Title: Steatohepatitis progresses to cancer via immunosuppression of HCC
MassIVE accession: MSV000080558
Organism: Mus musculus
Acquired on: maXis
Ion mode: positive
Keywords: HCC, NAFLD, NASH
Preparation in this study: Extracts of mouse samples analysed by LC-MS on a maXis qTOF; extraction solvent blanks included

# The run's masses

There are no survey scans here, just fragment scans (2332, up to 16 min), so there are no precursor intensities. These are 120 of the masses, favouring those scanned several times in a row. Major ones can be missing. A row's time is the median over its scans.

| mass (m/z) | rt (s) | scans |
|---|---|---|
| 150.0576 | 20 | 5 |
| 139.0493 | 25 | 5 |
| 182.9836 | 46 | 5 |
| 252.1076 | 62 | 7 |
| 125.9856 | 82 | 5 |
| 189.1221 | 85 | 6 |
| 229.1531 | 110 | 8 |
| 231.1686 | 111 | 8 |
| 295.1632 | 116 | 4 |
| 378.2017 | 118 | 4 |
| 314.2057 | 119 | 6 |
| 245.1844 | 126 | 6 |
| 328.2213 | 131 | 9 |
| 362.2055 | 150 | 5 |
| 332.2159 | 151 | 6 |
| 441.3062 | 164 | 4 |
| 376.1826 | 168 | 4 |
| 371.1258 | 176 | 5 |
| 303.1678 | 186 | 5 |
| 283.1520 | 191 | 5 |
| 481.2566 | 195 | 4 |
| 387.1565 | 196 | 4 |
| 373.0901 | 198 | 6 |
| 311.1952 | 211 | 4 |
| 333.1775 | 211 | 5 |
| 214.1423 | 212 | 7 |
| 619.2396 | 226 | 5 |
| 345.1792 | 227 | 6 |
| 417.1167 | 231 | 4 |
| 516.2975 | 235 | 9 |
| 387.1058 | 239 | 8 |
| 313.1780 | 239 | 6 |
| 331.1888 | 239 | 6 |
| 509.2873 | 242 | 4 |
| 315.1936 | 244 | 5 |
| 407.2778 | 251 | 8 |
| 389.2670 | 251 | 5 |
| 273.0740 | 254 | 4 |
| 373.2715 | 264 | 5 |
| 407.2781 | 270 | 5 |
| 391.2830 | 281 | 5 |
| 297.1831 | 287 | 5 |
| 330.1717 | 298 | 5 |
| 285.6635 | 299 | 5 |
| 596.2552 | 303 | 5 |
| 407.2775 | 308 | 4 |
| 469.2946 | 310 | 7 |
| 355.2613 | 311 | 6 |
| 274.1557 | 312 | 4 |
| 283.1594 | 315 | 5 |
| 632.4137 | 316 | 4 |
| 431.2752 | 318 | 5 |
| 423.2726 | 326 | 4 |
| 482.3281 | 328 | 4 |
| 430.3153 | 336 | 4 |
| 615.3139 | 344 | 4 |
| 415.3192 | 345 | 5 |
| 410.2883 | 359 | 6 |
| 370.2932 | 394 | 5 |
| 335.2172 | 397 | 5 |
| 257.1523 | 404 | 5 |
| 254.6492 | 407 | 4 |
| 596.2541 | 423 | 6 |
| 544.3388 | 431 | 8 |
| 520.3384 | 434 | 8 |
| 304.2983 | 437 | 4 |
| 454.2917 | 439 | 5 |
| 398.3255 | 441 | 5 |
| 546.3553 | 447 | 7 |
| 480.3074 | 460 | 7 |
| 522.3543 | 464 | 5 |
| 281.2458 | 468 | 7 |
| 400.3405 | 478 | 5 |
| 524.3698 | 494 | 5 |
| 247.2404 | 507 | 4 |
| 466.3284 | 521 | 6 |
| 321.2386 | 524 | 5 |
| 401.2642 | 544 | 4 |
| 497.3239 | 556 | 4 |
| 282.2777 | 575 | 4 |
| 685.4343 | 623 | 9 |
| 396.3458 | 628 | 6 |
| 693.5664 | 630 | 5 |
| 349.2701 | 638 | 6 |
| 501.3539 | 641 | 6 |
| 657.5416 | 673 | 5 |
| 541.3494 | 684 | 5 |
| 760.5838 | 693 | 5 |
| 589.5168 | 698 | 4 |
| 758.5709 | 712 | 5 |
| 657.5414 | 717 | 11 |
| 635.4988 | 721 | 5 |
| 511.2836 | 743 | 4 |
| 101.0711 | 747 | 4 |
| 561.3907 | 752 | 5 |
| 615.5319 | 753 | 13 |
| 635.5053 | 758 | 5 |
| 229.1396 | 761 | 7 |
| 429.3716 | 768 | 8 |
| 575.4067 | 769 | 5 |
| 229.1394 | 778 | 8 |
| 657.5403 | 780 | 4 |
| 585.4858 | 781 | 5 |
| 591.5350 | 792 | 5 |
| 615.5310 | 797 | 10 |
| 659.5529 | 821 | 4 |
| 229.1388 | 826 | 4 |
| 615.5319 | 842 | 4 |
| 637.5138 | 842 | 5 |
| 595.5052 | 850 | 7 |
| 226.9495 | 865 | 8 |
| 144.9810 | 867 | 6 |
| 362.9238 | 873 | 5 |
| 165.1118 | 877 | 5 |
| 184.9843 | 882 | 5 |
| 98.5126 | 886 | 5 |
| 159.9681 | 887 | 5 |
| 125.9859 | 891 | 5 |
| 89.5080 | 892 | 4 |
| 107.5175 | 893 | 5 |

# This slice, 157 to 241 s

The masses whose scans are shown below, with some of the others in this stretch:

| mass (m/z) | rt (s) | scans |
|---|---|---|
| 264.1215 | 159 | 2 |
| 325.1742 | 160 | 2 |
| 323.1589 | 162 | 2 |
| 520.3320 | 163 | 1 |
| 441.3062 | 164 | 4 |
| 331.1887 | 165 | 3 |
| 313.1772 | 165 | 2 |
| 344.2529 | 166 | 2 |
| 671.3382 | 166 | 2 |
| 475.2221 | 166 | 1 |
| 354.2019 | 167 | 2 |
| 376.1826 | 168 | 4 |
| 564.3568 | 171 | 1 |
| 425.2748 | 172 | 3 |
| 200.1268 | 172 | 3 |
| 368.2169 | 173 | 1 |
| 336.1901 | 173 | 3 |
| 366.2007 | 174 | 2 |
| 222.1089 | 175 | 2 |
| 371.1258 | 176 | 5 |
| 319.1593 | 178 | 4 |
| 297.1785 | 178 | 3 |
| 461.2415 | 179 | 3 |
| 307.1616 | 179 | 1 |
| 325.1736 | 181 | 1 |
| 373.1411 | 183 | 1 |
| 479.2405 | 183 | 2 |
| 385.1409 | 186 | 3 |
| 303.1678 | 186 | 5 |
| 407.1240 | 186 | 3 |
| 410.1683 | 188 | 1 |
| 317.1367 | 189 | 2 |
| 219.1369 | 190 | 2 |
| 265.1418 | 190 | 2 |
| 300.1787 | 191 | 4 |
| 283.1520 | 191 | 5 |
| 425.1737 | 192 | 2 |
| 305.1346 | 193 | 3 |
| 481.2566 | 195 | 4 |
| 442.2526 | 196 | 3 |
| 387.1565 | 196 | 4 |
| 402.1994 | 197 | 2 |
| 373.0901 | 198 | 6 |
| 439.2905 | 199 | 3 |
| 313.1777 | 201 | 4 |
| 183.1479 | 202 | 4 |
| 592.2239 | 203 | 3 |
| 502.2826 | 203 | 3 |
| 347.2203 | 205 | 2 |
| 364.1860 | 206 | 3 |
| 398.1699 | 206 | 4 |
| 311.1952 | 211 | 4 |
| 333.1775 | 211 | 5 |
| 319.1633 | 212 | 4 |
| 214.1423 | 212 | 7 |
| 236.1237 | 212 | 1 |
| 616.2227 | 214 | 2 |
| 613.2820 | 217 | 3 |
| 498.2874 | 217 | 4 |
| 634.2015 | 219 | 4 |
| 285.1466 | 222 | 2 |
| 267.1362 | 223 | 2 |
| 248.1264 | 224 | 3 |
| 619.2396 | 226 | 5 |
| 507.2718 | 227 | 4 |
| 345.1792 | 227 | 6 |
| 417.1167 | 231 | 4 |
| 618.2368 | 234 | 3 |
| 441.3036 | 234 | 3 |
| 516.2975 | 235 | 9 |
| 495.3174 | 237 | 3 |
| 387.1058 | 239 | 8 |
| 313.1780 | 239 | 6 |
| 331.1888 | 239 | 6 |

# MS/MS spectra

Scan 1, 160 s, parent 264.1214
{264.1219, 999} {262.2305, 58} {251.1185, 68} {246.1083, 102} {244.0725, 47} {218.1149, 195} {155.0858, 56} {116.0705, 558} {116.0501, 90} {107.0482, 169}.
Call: Likely formula C14H17NO4 ([M+H]+, ion C14H18NO4+). Estimated probability 0.91.
Peak formulas, by exact mass:
m/z 107.0482 C7H7O+
m/z 116.0501 C8H6N+
m/z 116.0705 C5H10NO2+
m/z 155.0858 C12H11+
m/z 218.1149 C13H16NO2+ (loss of CH2O2)
m/z 264.1219 C14H18NO4+ precursor

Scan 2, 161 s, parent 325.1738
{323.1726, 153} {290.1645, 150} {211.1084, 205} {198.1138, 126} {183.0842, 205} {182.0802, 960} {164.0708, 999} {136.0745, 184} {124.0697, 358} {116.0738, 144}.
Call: Tentative composition C16H25N2O5+. This scan alone may not settle the call. Estimated probability 0.69.
Peak formulas, by exact mass:
m/z 136.0745 C8H10NO+
m/z 164.0708 C9H10NO2+
m/z 182.0802 C9H12NO3+

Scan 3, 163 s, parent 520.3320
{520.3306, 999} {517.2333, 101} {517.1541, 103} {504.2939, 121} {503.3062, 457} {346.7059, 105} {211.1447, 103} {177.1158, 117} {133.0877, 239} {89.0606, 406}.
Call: Tentative composition C22H50NO12+.

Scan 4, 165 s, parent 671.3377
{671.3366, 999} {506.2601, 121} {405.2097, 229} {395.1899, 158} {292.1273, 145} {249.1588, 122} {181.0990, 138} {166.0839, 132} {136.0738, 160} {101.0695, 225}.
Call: Tentative composition C33H47N6O9+. Estimated probability 0.59.
Peak formulas, by exact mass:
m/z 101.0695 C4H9N2O+
m/z 181.0990 C14H13+
m/z 249.1588 C14H21N2O2+
m/z 292.1273 C14H18N3O4+
m/z 395.1899 C18H27N4O6+
m/z 671.3366 C33H47N6O9+ precursor
Ranked candidates for C33H46N6O9 [M+H]+:
CC(NC(=O)C(NC(=O)C(Cc1ccc(O)cc1)NC(=O)CNC(=O)C(NC(=O)C(N)Cc1ccc(O)cc1)C(C)C)C(C)C)C(=O)O 0.07
CC(C)CC(N)C(=O)NC(C)C(=O)NCC(=O)NC(Cc1ccc(O)cc1)C(=O)NC(C(=O)NC(Cc1ccccc1)C(=O)O)C(C)O (in silico) 0.03
other 0.90

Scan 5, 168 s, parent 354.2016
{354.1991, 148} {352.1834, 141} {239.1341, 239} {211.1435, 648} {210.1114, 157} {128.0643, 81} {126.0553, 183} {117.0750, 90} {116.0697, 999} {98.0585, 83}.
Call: Tentative composition C17H28N3O5+. Estimated probability 0.59.
Peak formulas, by exact mass:
m/z 98.0585 C5H8NO+
m/z 116.0697 C5H10NO2+
m/z 126.0553 C6H8NO2+
m/z 210.1114 C11H16NO3+
m/z 211.1435 C11H19N2O2+
m/z 354.1991 C17H28N3O5+ precursor

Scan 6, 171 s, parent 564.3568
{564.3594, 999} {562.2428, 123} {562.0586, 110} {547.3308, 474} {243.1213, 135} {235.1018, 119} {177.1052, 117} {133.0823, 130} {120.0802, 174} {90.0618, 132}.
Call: Tentative composition C24H54NO13+. This scan alone may not settle the call.

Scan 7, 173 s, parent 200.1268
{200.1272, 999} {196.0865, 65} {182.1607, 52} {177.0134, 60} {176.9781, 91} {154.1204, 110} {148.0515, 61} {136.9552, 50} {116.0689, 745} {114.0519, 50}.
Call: Likely formula C10H17NO3 ([M+H]+, ion C10H18NO3+). Estimated probability 0.98.
Peak formulas, by exact mass:
m/z 116.0689 C5H10NO2+ (loss of C5H8O)
m/z 200.1272 C10H18NO3+ precursor

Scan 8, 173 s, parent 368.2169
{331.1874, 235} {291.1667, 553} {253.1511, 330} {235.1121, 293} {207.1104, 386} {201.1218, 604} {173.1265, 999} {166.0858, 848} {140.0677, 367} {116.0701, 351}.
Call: Likely formula C18H29N3O5 ([M+H]+, ion C18H30N3O5+). Estimated probability 0.90. Class: Polypeptides.
Peak formulas, by exact mass:
m/z 116.0701 C5H10NO2+
m/z 166.0858 C9H12NO2+
m/z 173.1265 C8H17N2O2+
m/z 201.1218 C9H17N2O3+
m/z 207.1104 C11H15N2O2+
m/z 235.1121 C17H15O+
m/z 291.1667 C16H23N2O3+ (loss of C2H7NO2)
Ranked candidates for C18H29N3O5 [M+H]+:
CCC(C)C(NC(=O)C1CCCN1C(C)=O)C(=O)N1CCCC1C(=O)O (in silico) 0.09
CC(=O)N1CCCC1C(=O)NC(CC(C)C)C(=O)N1CCCC1C(=O)O (in silico) 0.05
other 0.86

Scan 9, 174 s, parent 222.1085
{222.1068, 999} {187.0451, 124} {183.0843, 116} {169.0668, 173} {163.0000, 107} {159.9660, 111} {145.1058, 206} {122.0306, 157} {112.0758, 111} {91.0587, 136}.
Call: Comes out with scan 7, and the two masses fit one molecule, C10H17NO3, as [M+H]+ there and [M+Na]+ here. So this ion is probably C10H17NNaO3+.

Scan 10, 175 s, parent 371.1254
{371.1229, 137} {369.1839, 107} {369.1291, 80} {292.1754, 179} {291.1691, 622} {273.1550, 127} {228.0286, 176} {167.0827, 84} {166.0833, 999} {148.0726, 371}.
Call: Precursor loses SO3 to 291.1691. Ranked ion formulas (unconfirmed): C16H23N2O6S+ 0.10. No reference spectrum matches.

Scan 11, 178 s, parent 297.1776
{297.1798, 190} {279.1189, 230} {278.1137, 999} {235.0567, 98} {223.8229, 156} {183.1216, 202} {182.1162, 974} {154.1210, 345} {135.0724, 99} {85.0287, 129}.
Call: Tentative composition C15H25N2O4+. This scan alone may not settle the call.

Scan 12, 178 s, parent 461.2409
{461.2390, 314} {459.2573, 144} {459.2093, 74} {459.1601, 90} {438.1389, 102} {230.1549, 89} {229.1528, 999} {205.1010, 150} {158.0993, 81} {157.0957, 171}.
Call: Likely formula C20H36N4O6S ([M+H]+, ion C20H37N4O6S+). Estimated probability 0.92. Class: Carboxylic acids and derivatives. This scan alone may not settle the call.
Peak formulas, by exact mass:
m/z 157.0957 C7H13N2O2+
m/z 205.1010 C16H13+
m/z 229.1528 C11H21N2O3+
m/z 461.2390 C20H37N4O6S+ precursor
Ranked candidates for C20H36N4O6S [M+H]+:
CCC(C)C(NC(=O)C1CCCN1C(=O)C(CCSC)NC(=O)C(N)C(C)O)C(=O)O (in silico) 0.11
CSCCC(NC(=O)C(N)C(C)O)C(=O)N1CCCC1C(=O)NC(CC(C)C)C(=O)O (in silico) 0.05
other 0.84

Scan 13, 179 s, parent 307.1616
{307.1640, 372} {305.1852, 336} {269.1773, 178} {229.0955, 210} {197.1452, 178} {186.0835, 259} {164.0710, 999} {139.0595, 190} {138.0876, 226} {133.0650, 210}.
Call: Tentative composition C16H23N2O4+. This scan alone may not settle the call.

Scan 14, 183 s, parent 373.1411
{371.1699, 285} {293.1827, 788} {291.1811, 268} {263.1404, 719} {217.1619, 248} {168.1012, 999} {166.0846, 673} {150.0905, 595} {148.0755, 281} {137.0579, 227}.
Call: Precursor loses SO3 to 293.1827. Ranked ion formulas (unconfirmed): C16H25N2O6S+ 0.08. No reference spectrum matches.

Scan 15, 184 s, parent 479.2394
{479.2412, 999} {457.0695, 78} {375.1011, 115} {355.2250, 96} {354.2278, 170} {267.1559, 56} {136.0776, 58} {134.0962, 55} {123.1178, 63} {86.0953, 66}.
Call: Low-mass fragments fit 134.0962 C9H12N+, 86.0953 C5H12N+. Possible markers: 86.0953 (leucine or isoleucine immonium). No confident formula. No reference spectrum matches.

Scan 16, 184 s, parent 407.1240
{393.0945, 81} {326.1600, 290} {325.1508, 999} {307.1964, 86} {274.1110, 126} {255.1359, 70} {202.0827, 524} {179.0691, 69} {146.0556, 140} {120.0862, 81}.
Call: Ranked ion formulas (unconfirmed): C19H23N2O6S+ 0.08. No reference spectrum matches.

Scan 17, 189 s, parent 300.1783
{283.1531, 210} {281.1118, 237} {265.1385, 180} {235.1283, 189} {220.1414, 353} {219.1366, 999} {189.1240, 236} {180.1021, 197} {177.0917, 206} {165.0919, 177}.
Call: Ion formula C15H26NO5+; adduct and structure open. This scan alone may not settle the call.

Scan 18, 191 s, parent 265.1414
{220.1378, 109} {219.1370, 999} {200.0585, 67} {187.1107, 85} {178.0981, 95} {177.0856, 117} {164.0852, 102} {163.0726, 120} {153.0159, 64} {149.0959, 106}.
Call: Likely formula C15H20O4 ([M+H]+, ion C15H21O4+). Estimated probability 0.78.
Peak formulas, by exact mass:
m/z 149.0959 C10H13O+
m/z 187.1107 C13H15O+ (loss of C2H6O3)
m/z 219.1370 C14H19O2+ (loss of CH2O2)

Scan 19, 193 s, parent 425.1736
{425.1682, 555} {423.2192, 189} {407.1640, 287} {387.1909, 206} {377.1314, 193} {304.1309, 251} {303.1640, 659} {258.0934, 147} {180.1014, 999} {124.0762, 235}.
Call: Precursor loses H2O to 407.1640. Low-mass fragments fit 124.0762 C7H10NO+. No confident formula. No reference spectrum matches.

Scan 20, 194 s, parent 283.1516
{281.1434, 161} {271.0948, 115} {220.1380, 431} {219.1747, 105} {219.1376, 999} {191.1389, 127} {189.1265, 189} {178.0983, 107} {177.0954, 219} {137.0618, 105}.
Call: Tentative composition C15H23O5+. Estimated probability 0.83.
Peak formulas, by exact mass:
m/z 189.1265 C13H17O+ (loss of C2H6O4)
m/z 219.1376 C14H19O2+ (loss of CH2O2 + H2O)

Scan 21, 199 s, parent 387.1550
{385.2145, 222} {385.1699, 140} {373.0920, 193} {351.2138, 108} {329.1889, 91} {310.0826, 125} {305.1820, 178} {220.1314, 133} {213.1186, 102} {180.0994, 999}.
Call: No confident formula. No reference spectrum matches.

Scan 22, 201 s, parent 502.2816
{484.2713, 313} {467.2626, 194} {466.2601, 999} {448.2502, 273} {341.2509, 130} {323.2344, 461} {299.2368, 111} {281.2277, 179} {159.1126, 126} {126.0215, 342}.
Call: Likely formula C25H43NO7S ([M+H]+, ion C25H44NO7S+). Estimated probability 0.96. Class: Steroids and steroid derivatives.
Peak formulas, by exact mass:
m/z 126.0215 C2H8NO3S+
m/z 281.2277 C18H33S+
m/z 323.2344 C23H31O+
m/z 341.2509 C20H37O2S+
m/z 448.2502 C25H38NO4S+ (loss of 3 H2O)
m/z 466.2601 C25H40NO5S+ (loss of 2 H2O)
m/z 484.2713 C25H42NO6S+ (loss of H2O)
Ranked candidates for C25H43NO7S [M+H]+:
CC(CC(=O)NCCS(=O)(=O)O)C1CCC2C3C(O)C(O)C4CC(O)CCC4(C)C3CCC12C (in silico) 0.14
CC(CC(=O)NCCS(=O)(=O)O)C1CCC2C3C(O)CC4CC(O)CCC4(C)C3CC(O)C12C 0.06
other 0.80

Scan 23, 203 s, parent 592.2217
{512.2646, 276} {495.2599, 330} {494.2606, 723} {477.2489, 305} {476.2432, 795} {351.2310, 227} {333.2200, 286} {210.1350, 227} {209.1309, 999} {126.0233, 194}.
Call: Tentative composition C26H42NO10S2+. Estimated probability 0.81. Class: Steroids and steroid derivatives.
Peak formulas, by exact mass:
m/z 209.1309 C16H17+
m/z 333.2200 C24H29O+
m/z 476.2432 C22H38NO10+
m/z 495.2599 C26H39O9+ (loss of H3NOS2)
m/z 512.2646 C26H42NO7S+ (loss of SO3)

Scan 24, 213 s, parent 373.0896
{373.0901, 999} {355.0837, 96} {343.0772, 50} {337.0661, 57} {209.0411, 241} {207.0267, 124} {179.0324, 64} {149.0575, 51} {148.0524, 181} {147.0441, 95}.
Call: Ion formula C19H17O8+; adduct and structure open. This scan alone may not settle the call.

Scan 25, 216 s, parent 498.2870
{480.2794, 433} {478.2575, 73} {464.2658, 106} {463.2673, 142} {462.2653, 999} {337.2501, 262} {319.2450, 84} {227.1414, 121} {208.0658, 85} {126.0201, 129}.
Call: Likely Taurocholic acid, CC(CCC(=O)NCCS(=O)(=O)O)C1CCC2C3C(O)CC4CC(O)CCC4(C)C3CC(O)C12C or a close isomer (C26H45NO7S, [M+H-H2O]+). Estimated probability 0.82. Class: Steroids and steroid derivatives.
Peak formulas, by exact mass:
m/z 126.0201 C2H8NO3S+
m/z 227.1414 C16H19O+
m/z 337.2501 C24H33O+
m/z 462.2653 C26H40NO4S+ (loss of 2 H2O)
Ranked candidates for C26H45NO7S [M+H-H2O]+:
Taurocholic acid, CC(CCC(=O)NCCS(=O)(=O)O)C1CCC2C3C(O)CC4CC(O)CCC4(C)C3CC(O)C12C 0.46
CC1CC(O)CC2CC(O)C3C(CC(O)C4(C)C(C(C)CCC(=O)NCCS(=O)(=O)O)CCC34)C12 0.06
CC(CCC(=O)NCCS(=O)(=O)O)C1CCC2C3(O)CCC4CC(O)CCC4(C)C3CC(O)C12C 0.06
other 0.42

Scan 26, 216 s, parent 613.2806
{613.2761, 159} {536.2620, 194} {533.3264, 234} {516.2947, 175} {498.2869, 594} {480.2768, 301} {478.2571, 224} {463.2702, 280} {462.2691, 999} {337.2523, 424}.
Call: [M+NH4]+ of C26H45NO10S2; a weak lead is 3-Sulfocholyltaurine, CC(CCC(=O)NCCS(=O)(=O)O)C1CCC2C3C(O)CC4CC(OS(=O)(=O)O)CCC4(C)C3CC(O)C12C or something close to it. This scan alone may not settle the call. Estimated probability 0.50.
Peak formulas, by exact mass:
m/z 498.2869 C23H48NO6S2+
m/z 516.2947 C26H46NO7S+ (loss of H3NO3S)
m/z 533.3264 C26H49N2O7S+ (loss of SO3)
m/z 613.2761 C26H49N2O10S2+ precursor
Ranked candidates for C26H45NO10S2 [M+NH4]+:
3-Sulfocholyltaurine, CC(CCC(=O)NCCS(=O)(=O)O)C1CCC2C3C(O)CC4CC(OS(=O)(=O)O)CCC4(C)C3CC(O)C12C 0.20
CC(CCC(=O)NCCS(=O)(=O)O)C1CCC2C3C(OS(=O)(=O)O)CC4CC(O)CCC4(C)C3CC(O)C12C 0.10
other 0.70

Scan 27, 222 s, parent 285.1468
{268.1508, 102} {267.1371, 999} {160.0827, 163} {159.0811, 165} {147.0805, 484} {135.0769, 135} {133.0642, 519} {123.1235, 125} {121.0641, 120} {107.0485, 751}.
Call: Ion formula C18H21O3+; adduct and structure open. Estimated probability 1.00.
Peak formulas, by exact mass:
m/z 107.0485 C7H7O+
m/z 121.0641 C8H9O+
m/z 133.0642 C9H9O+
m/z 147.0805 C10H11O+
m/z 267.1371 C18H19O2+ (loss of H2O)
Ranked candidates:
Enterodiol, OCC(Cc1cccc(O)c1)C(CO)Cc1cccc(O)c1 as [M+H-H2O]+ 0.26
Oc1cccc(CC2COCC2Cc2cccc(O)c2)c1 as [M+H]+ 0.06
other 0.68

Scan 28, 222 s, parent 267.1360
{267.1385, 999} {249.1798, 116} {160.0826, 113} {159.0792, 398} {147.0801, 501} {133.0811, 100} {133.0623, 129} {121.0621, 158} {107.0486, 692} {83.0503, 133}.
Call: Ion formula C18H19O2+; adduct and structure open. Estimated probability 0.96.
Peak formulas, by exact mass:
m/z 107.0486 C7H7O+
m/z 147.0801 C10H11O+
m/z 159.0792 C11H11O+
m/z 267.1385 C18H19O2+ precursor
Ranked candidates:
Enterodiol, OCC(Cc1cccc(O)c1)C(CO)Cc1cccc(O)c1 as [M+H-2H2O]+ 0.22
4-[(1Z)-3-(4-hydroxyphenyl)-3-methylpenta-1,4-dienyl]phenol, C=CC(C)(C=Cc1ccc(O)cc1)c1ccc(O)cc1 as [M+H]+ 0.04
other 0.74

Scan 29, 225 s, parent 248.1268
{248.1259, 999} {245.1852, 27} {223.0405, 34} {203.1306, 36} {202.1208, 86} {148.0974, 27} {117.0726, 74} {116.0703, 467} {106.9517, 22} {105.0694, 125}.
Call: Likely formula C14H17NO3 ([M+H]+, ion C14H18NO3+). Estimated probability 0.96. Class: Carboxylic acids and derivatives.
Peak formulas, by exact mass:
m/z 105.0694 C8H9+
m/z 116.0703 C5H10NO2+
m/z 202.1208 C13H16NO+ (loss of CH2O2)
m/z 248.1259 C14H18NO3+ precursor

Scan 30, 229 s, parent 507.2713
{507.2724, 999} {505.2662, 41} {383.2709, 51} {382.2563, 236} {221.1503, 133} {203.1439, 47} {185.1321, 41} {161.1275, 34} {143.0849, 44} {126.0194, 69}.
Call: Low-mass fragments fit 143.0849 C11H11+. No confident formula. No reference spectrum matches.

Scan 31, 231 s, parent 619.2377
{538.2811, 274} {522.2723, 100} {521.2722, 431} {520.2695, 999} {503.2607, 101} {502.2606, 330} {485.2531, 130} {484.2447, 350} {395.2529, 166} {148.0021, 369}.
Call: [M+Na]+ of C26H45NO10S2; a weak lead is 3-Sulfocholyltaurine, CC(CCC(=O)NCCS(=O)(=O)O)C1CCC2C3C(O)CC4CC(OS(=O)(=O)O)CCC4(C)C3CC(O)C12C or something close to it. The selected precursor is its M+1 isotope peak. Estimated probability 0.51.

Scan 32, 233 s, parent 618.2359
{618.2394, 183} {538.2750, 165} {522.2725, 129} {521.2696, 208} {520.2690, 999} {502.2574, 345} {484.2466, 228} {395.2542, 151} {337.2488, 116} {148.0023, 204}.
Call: [M+Na]+ of C26H45NO10S2; a weak lead is 3-Sulfocholyltaurine, CC(CCC(=O)NCCS(=O)(=O)O)C1CCC2C3C(O)CC4CC(OS(=O)(=O)O)CCC4(C)C3CC(O)C12C or something close to it. Estimated probability 0.52. Class: Steroids and steroid derivatives.
Peak formulas, by exact mass:
m/z 520.2690 C26H43NNaO6S+ (loss of H2O4S)
m/z 538.2750 C26H45NNaO7S+ (loss of SO3)
m/z 618.2394 C26H45NNaO10S2+ precursor
Ranked candidates for C26H45NO10S2 [M+Na]+:
3-Sulfocholyltaurine, CC(CCC(=O)NCCS(=O)(=O)O)C1CCC2C3C(O)CC4CC(OS(=O)(=O)O)CCC4(C)C3CC(O)C12C 0.18
CC(CCC(=O)NCCS(=O)(=O)O)C1CCC2C3C(OS(=O)(=O)O)CC4CC(O)CCC4(C)C3CC(O)C12C 0.06
CC(CCC(=O)NCCS(=O)(=O)O)C1CCC2C3C(O)CC4CC(O)CCC4(C)C3CC(OS(=O)(=O)O)C12C (in silico) 0.03
other 0.73

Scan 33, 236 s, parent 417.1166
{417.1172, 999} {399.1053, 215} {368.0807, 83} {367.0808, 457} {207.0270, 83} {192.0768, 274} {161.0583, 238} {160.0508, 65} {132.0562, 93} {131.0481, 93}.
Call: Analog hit: Cleomiscosin A | COc1cc(C2Oc3c(OC)cc4ccc(=O)oc4c3OC2CO)ccc1O | [M+H]+ | delta +30.0106 | +CH2O. (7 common, 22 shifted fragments) Ion C21H21O9+, neutral C21H20O9. The link is tentative.
Peak formulas, by exact mass:
m/z 131.0481 C9H7O+
m/z 161.0583 C10H9O2+
m/z 207.0270 C10H7O5+
m/z 367.0808 C20H15O7+
m/z 399.1053 C21H19O8+ (loss of H2O)
m/z 417.1172 C21H21O9+ precursor

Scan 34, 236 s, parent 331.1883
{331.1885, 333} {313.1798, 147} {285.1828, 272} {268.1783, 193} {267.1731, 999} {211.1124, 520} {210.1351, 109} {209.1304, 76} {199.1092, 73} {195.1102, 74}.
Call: Ion formula C20H27O4+; adduct and structure open. Estimated probability 0.99.
Peak formulas, by exact mass:
m/z 199.1092 C14H15O+
m/z 209.1304 C16H17+
m/z 267.1731 C19H23O+ (loss of CH2O2 + H2O)
m/z 285.1828 C19H25O2+ (loss of CH2O2)
m/z 313.1798 C20H25O3+ (loss of H2O)
m/z 331.1885 C20H27O4+ precursor
Ranked candidates for C20H26O4 [M+H]+:
15-Hydroxy-7-oxodehydroabietic acid, CC(C)(O)c1ccc2c(c1)C(=O)CC1C(C)(C(=O)O)CCCC21C 0.07
C=C(CO)c1ccc2c(c1)C(O)CC1C(C)(C(=O)O)CCCC21C 0.05
other 0.88

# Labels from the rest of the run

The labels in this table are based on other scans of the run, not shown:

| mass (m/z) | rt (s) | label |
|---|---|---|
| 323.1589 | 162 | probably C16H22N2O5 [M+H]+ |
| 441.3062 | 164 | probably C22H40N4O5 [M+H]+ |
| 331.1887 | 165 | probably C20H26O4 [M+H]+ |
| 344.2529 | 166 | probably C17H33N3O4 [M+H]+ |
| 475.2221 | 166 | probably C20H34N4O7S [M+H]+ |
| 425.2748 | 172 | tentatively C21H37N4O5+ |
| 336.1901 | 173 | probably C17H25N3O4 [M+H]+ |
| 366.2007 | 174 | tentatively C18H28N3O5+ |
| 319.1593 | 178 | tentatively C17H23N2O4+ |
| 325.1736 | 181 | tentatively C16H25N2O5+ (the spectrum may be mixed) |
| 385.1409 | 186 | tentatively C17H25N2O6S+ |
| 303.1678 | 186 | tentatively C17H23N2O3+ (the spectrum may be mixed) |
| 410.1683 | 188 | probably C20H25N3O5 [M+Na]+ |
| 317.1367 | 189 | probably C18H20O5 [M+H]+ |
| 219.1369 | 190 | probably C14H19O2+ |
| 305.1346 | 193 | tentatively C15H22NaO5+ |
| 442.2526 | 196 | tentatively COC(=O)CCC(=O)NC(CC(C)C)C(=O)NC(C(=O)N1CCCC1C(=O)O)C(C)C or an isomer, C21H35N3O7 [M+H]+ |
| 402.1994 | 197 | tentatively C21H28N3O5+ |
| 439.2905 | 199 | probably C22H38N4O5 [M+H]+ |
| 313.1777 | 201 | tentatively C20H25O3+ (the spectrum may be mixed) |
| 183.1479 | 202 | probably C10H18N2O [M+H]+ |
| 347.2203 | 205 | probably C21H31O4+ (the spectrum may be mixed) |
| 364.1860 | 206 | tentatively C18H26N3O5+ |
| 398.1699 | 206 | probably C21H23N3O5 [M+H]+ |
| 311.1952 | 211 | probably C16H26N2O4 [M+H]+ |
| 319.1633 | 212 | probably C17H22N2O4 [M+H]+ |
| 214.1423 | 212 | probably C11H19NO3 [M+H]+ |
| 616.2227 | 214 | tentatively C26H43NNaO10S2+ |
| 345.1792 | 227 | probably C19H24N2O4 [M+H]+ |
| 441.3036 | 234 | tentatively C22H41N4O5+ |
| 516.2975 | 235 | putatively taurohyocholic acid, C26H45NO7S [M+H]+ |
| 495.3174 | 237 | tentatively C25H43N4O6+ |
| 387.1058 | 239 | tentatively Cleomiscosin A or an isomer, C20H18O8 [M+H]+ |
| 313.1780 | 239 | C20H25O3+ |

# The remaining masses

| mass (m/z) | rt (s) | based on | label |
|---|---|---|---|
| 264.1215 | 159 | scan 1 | probably C14H17NO4 [M+H]+ |
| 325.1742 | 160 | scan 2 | tentatively C16H25N2O5+ |
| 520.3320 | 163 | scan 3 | tentatively C22H50NO12+ |
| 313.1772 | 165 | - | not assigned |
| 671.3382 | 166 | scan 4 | tentatively C33H47N6O9+ |
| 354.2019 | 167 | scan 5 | tentatively C17H28N3O5+ |
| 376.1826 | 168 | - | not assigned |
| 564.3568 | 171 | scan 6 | tentatively C24H54NO13+ |
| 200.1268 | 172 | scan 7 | probably C10H17NO3 [M+H]+ |
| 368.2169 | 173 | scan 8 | probably C18H29N3O5 [M+H]+ |
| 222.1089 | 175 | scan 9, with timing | probably [M+Na]+ of the molecule that gives 200.1268 (C10H17NO3) |
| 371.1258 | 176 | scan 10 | not assigned |
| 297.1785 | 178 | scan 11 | tentatively C15H25N2O4+ |
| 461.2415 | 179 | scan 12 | probably C20H36N4O6S [M+H]+ |
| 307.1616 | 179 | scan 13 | tentatively C16H23N2O4+ |
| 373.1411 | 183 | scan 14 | not assigned |
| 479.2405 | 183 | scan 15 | not assigned |
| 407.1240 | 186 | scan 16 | not assigned |
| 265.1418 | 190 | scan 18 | probably C15H20O4 [M+H]+ |
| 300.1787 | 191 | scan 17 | probably C15H26NO5+ |
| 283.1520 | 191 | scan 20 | tentatively C15H23O5+ |
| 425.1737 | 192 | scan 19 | not assigned |
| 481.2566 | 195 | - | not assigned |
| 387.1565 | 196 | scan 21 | not assigned |
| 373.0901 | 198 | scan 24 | probably C19H17O8+ |
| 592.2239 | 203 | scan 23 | tentatively C26H42NO10S2+ |
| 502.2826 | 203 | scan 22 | probably C25H43NO7S [M+H]+ |
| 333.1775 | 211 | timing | probably [M+Na]+ of the molecule that gives 311.1952 (C16H26N2O4) |
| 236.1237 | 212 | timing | probably [M+Na]+ of the molecule that gives 214.1423 (C11H19NO3) |
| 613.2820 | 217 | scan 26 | tentatively 3-Sulfocholyltaurine or an isomer, C26H45NO10S2 [M+NH4]+ |
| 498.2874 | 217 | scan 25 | likely Taurocholic acid or an isomer, C26H45NO7S [M+H-H2O]+ |
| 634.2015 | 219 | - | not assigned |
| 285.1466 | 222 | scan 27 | C18H21O3+ |
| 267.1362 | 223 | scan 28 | C18H19O2+ |
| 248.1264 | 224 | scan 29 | probably C14H17NO3 [M+H]+ |
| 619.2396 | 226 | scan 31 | perhaps an isotope peak of C26H45NNaO10S2+ |
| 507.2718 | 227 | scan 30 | not assigned |
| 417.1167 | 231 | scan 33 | probably C21H20O9 [M+H]+ |
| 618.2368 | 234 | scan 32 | tentatively 3-Sulfocholyltaurine or an isomer, C26H45NO10S2 [M+Na]+ |
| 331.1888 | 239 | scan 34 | C20H27O4+ |

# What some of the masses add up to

- At 172 s, 2 masses probably come from one molecule, C10H17NO3: 200.1268 [M+H]+ and 222.1089 [M+Na]+.
- At 211 s, 2 masses probably come from one molecule, C16H26N2O4: 311.1952 [M+H]+ and 333.1775 [M+Na]+.
- At 212 s, 2 masses probably come from one molecule, C11H19NO3: 214.1423 [M+H]+ and 236.1237 [M+Na]+.